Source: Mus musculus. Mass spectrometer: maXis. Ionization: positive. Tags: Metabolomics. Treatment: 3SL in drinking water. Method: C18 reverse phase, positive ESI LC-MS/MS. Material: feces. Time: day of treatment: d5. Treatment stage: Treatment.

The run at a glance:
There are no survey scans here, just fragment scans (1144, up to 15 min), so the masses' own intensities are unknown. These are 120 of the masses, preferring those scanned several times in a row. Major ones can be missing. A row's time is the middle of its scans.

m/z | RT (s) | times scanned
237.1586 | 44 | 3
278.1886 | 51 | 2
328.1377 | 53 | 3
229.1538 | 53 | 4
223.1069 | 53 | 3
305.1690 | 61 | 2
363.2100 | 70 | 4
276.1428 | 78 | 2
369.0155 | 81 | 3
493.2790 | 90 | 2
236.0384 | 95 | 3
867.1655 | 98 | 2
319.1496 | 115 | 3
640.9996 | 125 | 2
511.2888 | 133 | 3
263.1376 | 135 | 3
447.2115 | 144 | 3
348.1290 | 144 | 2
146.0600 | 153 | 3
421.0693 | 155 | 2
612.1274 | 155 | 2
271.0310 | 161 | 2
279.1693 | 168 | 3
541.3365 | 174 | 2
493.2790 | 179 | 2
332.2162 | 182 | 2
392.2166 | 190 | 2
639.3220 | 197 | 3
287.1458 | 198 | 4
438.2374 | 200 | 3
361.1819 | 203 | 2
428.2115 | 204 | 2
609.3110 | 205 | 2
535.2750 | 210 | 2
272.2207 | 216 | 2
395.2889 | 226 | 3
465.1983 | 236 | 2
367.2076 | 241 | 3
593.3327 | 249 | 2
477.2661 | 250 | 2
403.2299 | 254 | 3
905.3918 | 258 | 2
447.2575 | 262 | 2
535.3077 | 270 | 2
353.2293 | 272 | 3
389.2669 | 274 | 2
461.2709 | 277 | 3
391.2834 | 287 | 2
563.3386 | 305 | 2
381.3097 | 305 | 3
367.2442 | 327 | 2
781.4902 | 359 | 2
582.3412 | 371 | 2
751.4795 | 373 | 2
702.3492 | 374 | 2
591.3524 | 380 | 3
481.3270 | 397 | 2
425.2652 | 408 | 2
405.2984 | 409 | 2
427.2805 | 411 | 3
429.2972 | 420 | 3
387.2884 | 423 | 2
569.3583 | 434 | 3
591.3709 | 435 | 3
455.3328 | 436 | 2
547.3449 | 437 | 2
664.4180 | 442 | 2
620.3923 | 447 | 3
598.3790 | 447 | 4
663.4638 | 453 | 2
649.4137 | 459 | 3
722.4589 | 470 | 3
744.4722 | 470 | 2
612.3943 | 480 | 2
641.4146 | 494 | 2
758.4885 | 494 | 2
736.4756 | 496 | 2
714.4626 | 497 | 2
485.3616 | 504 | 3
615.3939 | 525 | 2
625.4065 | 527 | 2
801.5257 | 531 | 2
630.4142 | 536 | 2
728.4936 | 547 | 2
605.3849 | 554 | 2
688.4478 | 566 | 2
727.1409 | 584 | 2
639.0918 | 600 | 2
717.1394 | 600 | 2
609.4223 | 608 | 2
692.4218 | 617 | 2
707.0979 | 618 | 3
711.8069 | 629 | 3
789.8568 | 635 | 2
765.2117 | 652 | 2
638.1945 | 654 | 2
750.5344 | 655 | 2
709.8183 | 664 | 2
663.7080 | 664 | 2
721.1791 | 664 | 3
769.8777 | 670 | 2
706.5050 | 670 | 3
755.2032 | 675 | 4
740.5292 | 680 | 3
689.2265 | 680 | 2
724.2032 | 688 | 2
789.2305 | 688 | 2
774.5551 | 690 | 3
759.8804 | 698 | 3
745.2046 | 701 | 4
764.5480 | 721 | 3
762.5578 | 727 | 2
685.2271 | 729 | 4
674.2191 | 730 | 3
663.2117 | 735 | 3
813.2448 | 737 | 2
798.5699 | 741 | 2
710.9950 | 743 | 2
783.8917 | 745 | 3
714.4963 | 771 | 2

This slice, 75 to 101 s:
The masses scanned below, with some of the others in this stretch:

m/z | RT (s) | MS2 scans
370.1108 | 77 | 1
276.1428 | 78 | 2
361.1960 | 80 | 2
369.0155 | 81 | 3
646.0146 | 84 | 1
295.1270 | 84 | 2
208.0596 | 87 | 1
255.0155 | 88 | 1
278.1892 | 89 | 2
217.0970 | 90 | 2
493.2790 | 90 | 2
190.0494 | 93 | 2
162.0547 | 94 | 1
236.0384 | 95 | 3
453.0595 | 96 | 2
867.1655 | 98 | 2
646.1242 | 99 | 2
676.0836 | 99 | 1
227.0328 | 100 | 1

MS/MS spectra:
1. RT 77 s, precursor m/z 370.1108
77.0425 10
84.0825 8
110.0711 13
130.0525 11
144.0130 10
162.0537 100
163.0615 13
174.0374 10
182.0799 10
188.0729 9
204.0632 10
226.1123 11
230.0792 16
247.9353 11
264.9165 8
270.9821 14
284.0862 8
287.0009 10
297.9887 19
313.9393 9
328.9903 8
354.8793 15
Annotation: Tentative composition C16H20NO9+. A better scan would help confirm this.
Peak formulas, by exact mass:
  230.0792 C13H12NO3+
  204.0632 C11H10NO3+
  182.0799 C9H12NO3+
  162.0537 C9H8NO2+

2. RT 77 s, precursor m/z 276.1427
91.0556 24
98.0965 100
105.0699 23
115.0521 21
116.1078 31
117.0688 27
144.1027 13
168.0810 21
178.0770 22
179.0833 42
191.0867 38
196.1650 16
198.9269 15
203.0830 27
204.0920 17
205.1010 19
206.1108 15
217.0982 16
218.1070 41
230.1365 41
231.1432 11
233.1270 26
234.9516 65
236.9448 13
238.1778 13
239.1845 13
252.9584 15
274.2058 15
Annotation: Tentative composition C12H22NO6+. A better scan would help confirm this. Much of the strong signal is not assigned to this ion.

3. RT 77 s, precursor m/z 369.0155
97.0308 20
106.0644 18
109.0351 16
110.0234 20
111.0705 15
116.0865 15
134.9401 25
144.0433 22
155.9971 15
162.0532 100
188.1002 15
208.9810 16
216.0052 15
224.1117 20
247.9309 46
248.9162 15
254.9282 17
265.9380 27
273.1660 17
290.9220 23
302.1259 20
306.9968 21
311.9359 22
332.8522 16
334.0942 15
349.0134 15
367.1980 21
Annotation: Fragments with one fitting formula: 110.0234 C5H4NO2+, 106.0644 C7H8N+. No confident formula. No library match.

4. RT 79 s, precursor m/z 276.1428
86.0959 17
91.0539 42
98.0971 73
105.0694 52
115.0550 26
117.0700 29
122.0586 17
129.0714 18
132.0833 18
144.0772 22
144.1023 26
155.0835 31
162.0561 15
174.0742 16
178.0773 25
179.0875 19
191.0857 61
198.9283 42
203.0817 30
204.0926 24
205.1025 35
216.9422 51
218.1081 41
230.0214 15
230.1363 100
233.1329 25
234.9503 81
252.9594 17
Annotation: Tentative composition C12H22NO6+. A better scan would help confirm this. Much of the strong signal is not assigned to this ion.

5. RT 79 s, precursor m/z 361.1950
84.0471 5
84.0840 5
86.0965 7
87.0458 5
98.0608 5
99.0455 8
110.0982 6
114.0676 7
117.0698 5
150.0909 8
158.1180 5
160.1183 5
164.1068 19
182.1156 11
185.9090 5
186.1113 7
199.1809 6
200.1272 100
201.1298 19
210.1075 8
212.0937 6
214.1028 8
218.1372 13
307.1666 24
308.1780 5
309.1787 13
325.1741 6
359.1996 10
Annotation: Tentative composition C16H29N2O7+. A better scan would help confirm this.
Peak formulas, by exact mass:
  325.1741 C16H25N2O5+ loss of 2 H2O
  307.1666 C16H23N2O4+ loss of 3 H2O
  218.1372 C10H20NO4+
  200.1272 C10H18NO3+
  199.1809 C11H23N2O+
  186.1113 C9H16NO3+
  182.1156 C10H16NO2+
  164.1068 C10H14NO+
  158.1180 C8H16NO2+
  150.0909 C9H12NO+
  117.0698 C9H9+
  98.0608 C5H8NO+
  86.0965 C5H12N+

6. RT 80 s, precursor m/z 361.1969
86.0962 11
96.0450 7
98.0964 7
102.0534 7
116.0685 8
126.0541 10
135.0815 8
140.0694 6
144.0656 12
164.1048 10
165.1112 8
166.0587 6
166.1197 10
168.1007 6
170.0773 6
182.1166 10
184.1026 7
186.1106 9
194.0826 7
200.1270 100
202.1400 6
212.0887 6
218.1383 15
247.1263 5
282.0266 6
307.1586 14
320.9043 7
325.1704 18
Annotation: The ion is C16H29N2O7+. A better scan would help confirm this.
Peak formulas, by exact mass:
  247.1263 C10H19N2O5+
  218.1383 C10H20NO4+
  200.1270 C10H18NO3+
  186.1106 C9H16NO3+
  182.1166 C10H16NO2+
  168.1007 C9H14NO2+
  165.1112 C7H17O4+
  144.0656 C6H10NO3+
  140.0694 C7H10NO2+
  126.0541 C6H8NO2+
  102.0534 C4H8NO2+
  98.0964 C6H12N+
  96.0450 C5H6NO+
  86.0962 C5H12N+

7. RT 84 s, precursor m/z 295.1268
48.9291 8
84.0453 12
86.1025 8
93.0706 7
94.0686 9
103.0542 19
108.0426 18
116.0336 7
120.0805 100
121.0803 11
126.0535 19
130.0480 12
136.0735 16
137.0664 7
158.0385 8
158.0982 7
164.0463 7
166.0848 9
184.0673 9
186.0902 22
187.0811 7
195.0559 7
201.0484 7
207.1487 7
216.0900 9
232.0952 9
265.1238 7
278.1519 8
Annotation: [M+H]+ of C14H18N2O5; best candidate, uncertain: Glutamylphenylalanine, NC(CCC(=O)NC(Cc1ccccc1)C(=O)O)C(=O)O.
Ranked candidates for C14H18N2O5 [M+H]+:
  Glutamylphenylalanine, NC(CCC(=O)NC(Cc1ccccc1)C(=O)O)C(=O)O, p=58%
  something else, p=42%
Peak formulas, by exact mass:
  232.0952 C13H14NO3+ loss of CH5NO2
  207.1487 C12H19N2O+ loss of C2O4
  201.0484 C7H9N2O5+ loss of C7H10
  195.0559 C12H7N2O+
  186.0902 C12H12NO+
  166.0848 C9H12NO2+
  130.0480 C5H8NO3+
  126.0535 C6H8NO2+
  120.0805 C8H10N+
  116.0336 C4H6NO3+
  103.0542 C8H7+
  93.0706 C7H9+
  84.0453 C4H6NO+

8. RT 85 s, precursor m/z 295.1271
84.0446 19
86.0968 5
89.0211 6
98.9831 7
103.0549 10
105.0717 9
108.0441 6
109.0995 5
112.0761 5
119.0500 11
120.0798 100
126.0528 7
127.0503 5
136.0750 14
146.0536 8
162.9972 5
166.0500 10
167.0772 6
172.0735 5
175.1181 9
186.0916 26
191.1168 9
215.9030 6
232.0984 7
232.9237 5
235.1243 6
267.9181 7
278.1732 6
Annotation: Tentative composition C14H19N2O5+.
Ranked candidates for C14H18N2O5 [M+H]+:
  Glutamylphenylalanine, NC(CCC(=O)NC(Cc1ccccc1)C(=O)O)C(=O)O, p=28%
  something else, p=72%
Peak formulas, by exact mass:
  191.1168 C11H15N2O+
  186.0916 C12H12NO+
  166.0500 C8H8NO3+
  136.0750 C8H10NO+
  127.0503 C5H7N2O2+
  120.0798 C8H10N+
  119.0500 C8H7O+
  112.0761 C6H10NO+
  109.0995 C8H13+
  108.0441 C6H6NO+
  103.0549 C8H7+
  86.0968 C5H12N+
  84.0446 C4H6NO+

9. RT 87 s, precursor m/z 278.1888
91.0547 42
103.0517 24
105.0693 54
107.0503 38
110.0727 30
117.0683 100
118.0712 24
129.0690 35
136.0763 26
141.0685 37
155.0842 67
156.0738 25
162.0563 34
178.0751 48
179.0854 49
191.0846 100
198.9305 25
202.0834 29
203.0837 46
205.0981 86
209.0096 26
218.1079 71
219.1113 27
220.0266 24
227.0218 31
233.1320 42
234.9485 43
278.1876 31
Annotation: Tentative composition C20H24N+. Much of the strong signal is not assigned to this ion.

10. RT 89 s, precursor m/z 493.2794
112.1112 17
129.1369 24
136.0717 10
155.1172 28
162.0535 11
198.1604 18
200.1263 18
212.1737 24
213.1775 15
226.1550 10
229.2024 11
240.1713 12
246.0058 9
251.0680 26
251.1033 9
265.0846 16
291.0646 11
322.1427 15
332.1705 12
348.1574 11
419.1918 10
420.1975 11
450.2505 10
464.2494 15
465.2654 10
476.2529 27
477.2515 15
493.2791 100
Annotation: Tentative composition C28H37N4O4+. This spectrum alone may not be enough to confirm it.
Ranked candidates for C28H36N4O4 [M+H]+:
  O=C1C2c3cc(ccc3OC2c2ccc(O)cc2)C2CC(O)=NCCCN1CCCCNCCCN2, p=22%
  O=C1CC2NCCCNCCCCN(CCCN1)C(=O)C=Cc1ccc(O)c(c1)Oc1ccc2cc1, p=5%
  O=C1CC2NCCCNCCCCN(CCCN1)C(=O)C1c3c(cccc32)OC1c1ccc(O)cc1, p=3%
  something else, p=70%
Peak formulas, by exact mass:
  493.2791 C28H37N4O4+ precursor
  477.2515 C27H33N4O4+ loss of CH4
  476.2529 C28H34N3O4+ loss of NH3
  464.2494 C27H34N3O4+ loss of CH3N
  419.1918 C25H27N2O4+ loss of C3H10N2
  348.1574 C22H22NO3+
  322.1427 C20H20NO3+
  291.0646 C18H11O4+
  265.0846 C17H13O3+
  251.1033 C12H15N2O4+
  229.2024 C11H25N4O+
  226.1550 C11H20N3O2+
  212.1737 C11H22N3O+
  200.1263 C10H18NO3+
  198.1604 C10H20N3O+
  162.0535 C9H8NO2+
  155.1172 C8H15N2O+
  136.0717 C3H10N3O3+
  129.1369 C7H17N2+
  112.1112 C7H14N+

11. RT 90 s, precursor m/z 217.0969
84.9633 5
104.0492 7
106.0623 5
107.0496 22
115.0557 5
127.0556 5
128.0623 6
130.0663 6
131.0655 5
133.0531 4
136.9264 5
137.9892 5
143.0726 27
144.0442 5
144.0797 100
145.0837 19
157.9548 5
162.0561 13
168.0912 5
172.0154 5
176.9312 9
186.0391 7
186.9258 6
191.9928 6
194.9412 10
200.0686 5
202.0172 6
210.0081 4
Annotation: C12H13N2O2+; most likely C12H12N2O2 as [M+H]+. No structure assigned.
Peak formulas, by exact mass:
  200.0686 C12H10NO2+ loss of NH3
  144.0797 C10H10N+ loss of C2H3NO2
  144.0442 C9H6NO+ loss of C3H7NO
  107.0496 C7H7O+
  104.0492 C7H6N+

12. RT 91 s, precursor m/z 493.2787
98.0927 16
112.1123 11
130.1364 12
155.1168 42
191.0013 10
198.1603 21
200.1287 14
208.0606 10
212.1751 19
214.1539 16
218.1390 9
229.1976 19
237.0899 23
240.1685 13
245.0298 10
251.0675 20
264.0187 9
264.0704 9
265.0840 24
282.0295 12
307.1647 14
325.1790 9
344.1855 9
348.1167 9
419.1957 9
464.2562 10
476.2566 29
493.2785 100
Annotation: Fragments with one fitting formula: 112.1123 C7H14N+. No confident formula. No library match.

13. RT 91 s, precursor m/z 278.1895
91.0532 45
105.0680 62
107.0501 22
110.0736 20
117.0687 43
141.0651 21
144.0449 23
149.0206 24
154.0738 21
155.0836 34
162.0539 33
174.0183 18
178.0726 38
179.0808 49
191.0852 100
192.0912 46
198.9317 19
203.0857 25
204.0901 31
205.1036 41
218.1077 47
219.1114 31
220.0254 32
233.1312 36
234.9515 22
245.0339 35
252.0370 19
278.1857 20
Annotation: The ion is C20H24N+. Much of the strong signal is not assigned to this ion.

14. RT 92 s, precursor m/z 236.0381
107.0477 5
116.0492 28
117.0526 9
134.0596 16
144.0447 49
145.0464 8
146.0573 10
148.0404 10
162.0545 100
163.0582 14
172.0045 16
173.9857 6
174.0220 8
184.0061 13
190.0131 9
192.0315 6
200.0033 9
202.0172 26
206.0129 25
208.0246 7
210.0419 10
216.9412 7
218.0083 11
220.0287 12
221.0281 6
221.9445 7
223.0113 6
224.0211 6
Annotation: Fragments with one fitting formula: 116.0492 C8H6N+. Ranked ion formulas (unconfirmed): C11H10NO3S+ 0.35. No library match.

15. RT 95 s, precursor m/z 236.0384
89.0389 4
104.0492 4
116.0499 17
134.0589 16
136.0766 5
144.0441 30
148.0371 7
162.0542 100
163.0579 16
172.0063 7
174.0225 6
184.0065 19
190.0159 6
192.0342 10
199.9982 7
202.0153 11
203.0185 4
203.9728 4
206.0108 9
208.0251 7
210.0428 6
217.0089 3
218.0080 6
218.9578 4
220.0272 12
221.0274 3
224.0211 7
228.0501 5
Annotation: Fragments with one fitting formula: 116.0499 C8H6N+. Ranked ion formulas (unconfirmed): C8H11FNO4S+ 0.21; C11H10NO3S+ 0.13. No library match.

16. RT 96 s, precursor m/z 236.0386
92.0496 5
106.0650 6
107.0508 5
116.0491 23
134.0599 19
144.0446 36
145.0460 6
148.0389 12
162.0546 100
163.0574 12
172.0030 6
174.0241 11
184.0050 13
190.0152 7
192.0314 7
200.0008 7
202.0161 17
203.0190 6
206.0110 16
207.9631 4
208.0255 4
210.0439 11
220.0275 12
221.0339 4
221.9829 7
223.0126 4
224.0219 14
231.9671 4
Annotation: Fragments with one fitting formula: 116.0491 C8H6N+, 106.0650 C7H8N+. Ranked ion formulas (unconfirmed): C11H10NO3S+ 0.27. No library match.

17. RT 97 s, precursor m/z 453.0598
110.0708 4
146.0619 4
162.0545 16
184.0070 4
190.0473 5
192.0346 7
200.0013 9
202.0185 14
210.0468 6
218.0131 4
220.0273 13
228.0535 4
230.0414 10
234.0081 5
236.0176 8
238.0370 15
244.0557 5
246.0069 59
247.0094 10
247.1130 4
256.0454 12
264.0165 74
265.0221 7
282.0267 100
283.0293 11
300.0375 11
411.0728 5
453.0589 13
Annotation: Ranked ion formulas (unconfirmed): C18H17N2O10S+ 0.25. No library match.

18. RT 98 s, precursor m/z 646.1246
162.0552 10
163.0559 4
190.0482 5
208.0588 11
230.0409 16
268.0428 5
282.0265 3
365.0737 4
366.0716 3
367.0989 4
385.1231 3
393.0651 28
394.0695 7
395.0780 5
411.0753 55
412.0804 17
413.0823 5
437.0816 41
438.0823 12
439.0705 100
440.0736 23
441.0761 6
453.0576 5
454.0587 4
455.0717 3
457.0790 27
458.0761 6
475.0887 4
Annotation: Ranked ion formulas (unconfirmed): C25H28NO19+ 0.21. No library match.

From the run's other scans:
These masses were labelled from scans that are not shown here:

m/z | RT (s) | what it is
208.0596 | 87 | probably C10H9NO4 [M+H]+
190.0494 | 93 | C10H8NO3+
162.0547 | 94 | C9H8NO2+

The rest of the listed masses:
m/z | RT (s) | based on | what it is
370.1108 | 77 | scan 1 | tentatively C16H20NO9+
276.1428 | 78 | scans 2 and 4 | tentatively C12H22NO6+ (the spectrum may be mixed)
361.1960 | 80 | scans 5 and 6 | tentatively C16H29N2O7+
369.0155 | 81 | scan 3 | unassigned
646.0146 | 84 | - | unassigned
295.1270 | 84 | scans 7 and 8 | tentatively Glutamylphenylalanine, C14H18N2O5 [M+H]+
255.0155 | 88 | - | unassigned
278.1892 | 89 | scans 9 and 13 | tentatively C20H24N+ (the spectrum may be mixed)
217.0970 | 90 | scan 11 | probably C12H12N2O2 [M+H]+
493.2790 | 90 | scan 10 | tentatively C28H37N4O4+
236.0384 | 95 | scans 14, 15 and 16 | unassigned
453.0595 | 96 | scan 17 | unassigned
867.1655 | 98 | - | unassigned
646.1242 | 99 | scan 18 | unassigned
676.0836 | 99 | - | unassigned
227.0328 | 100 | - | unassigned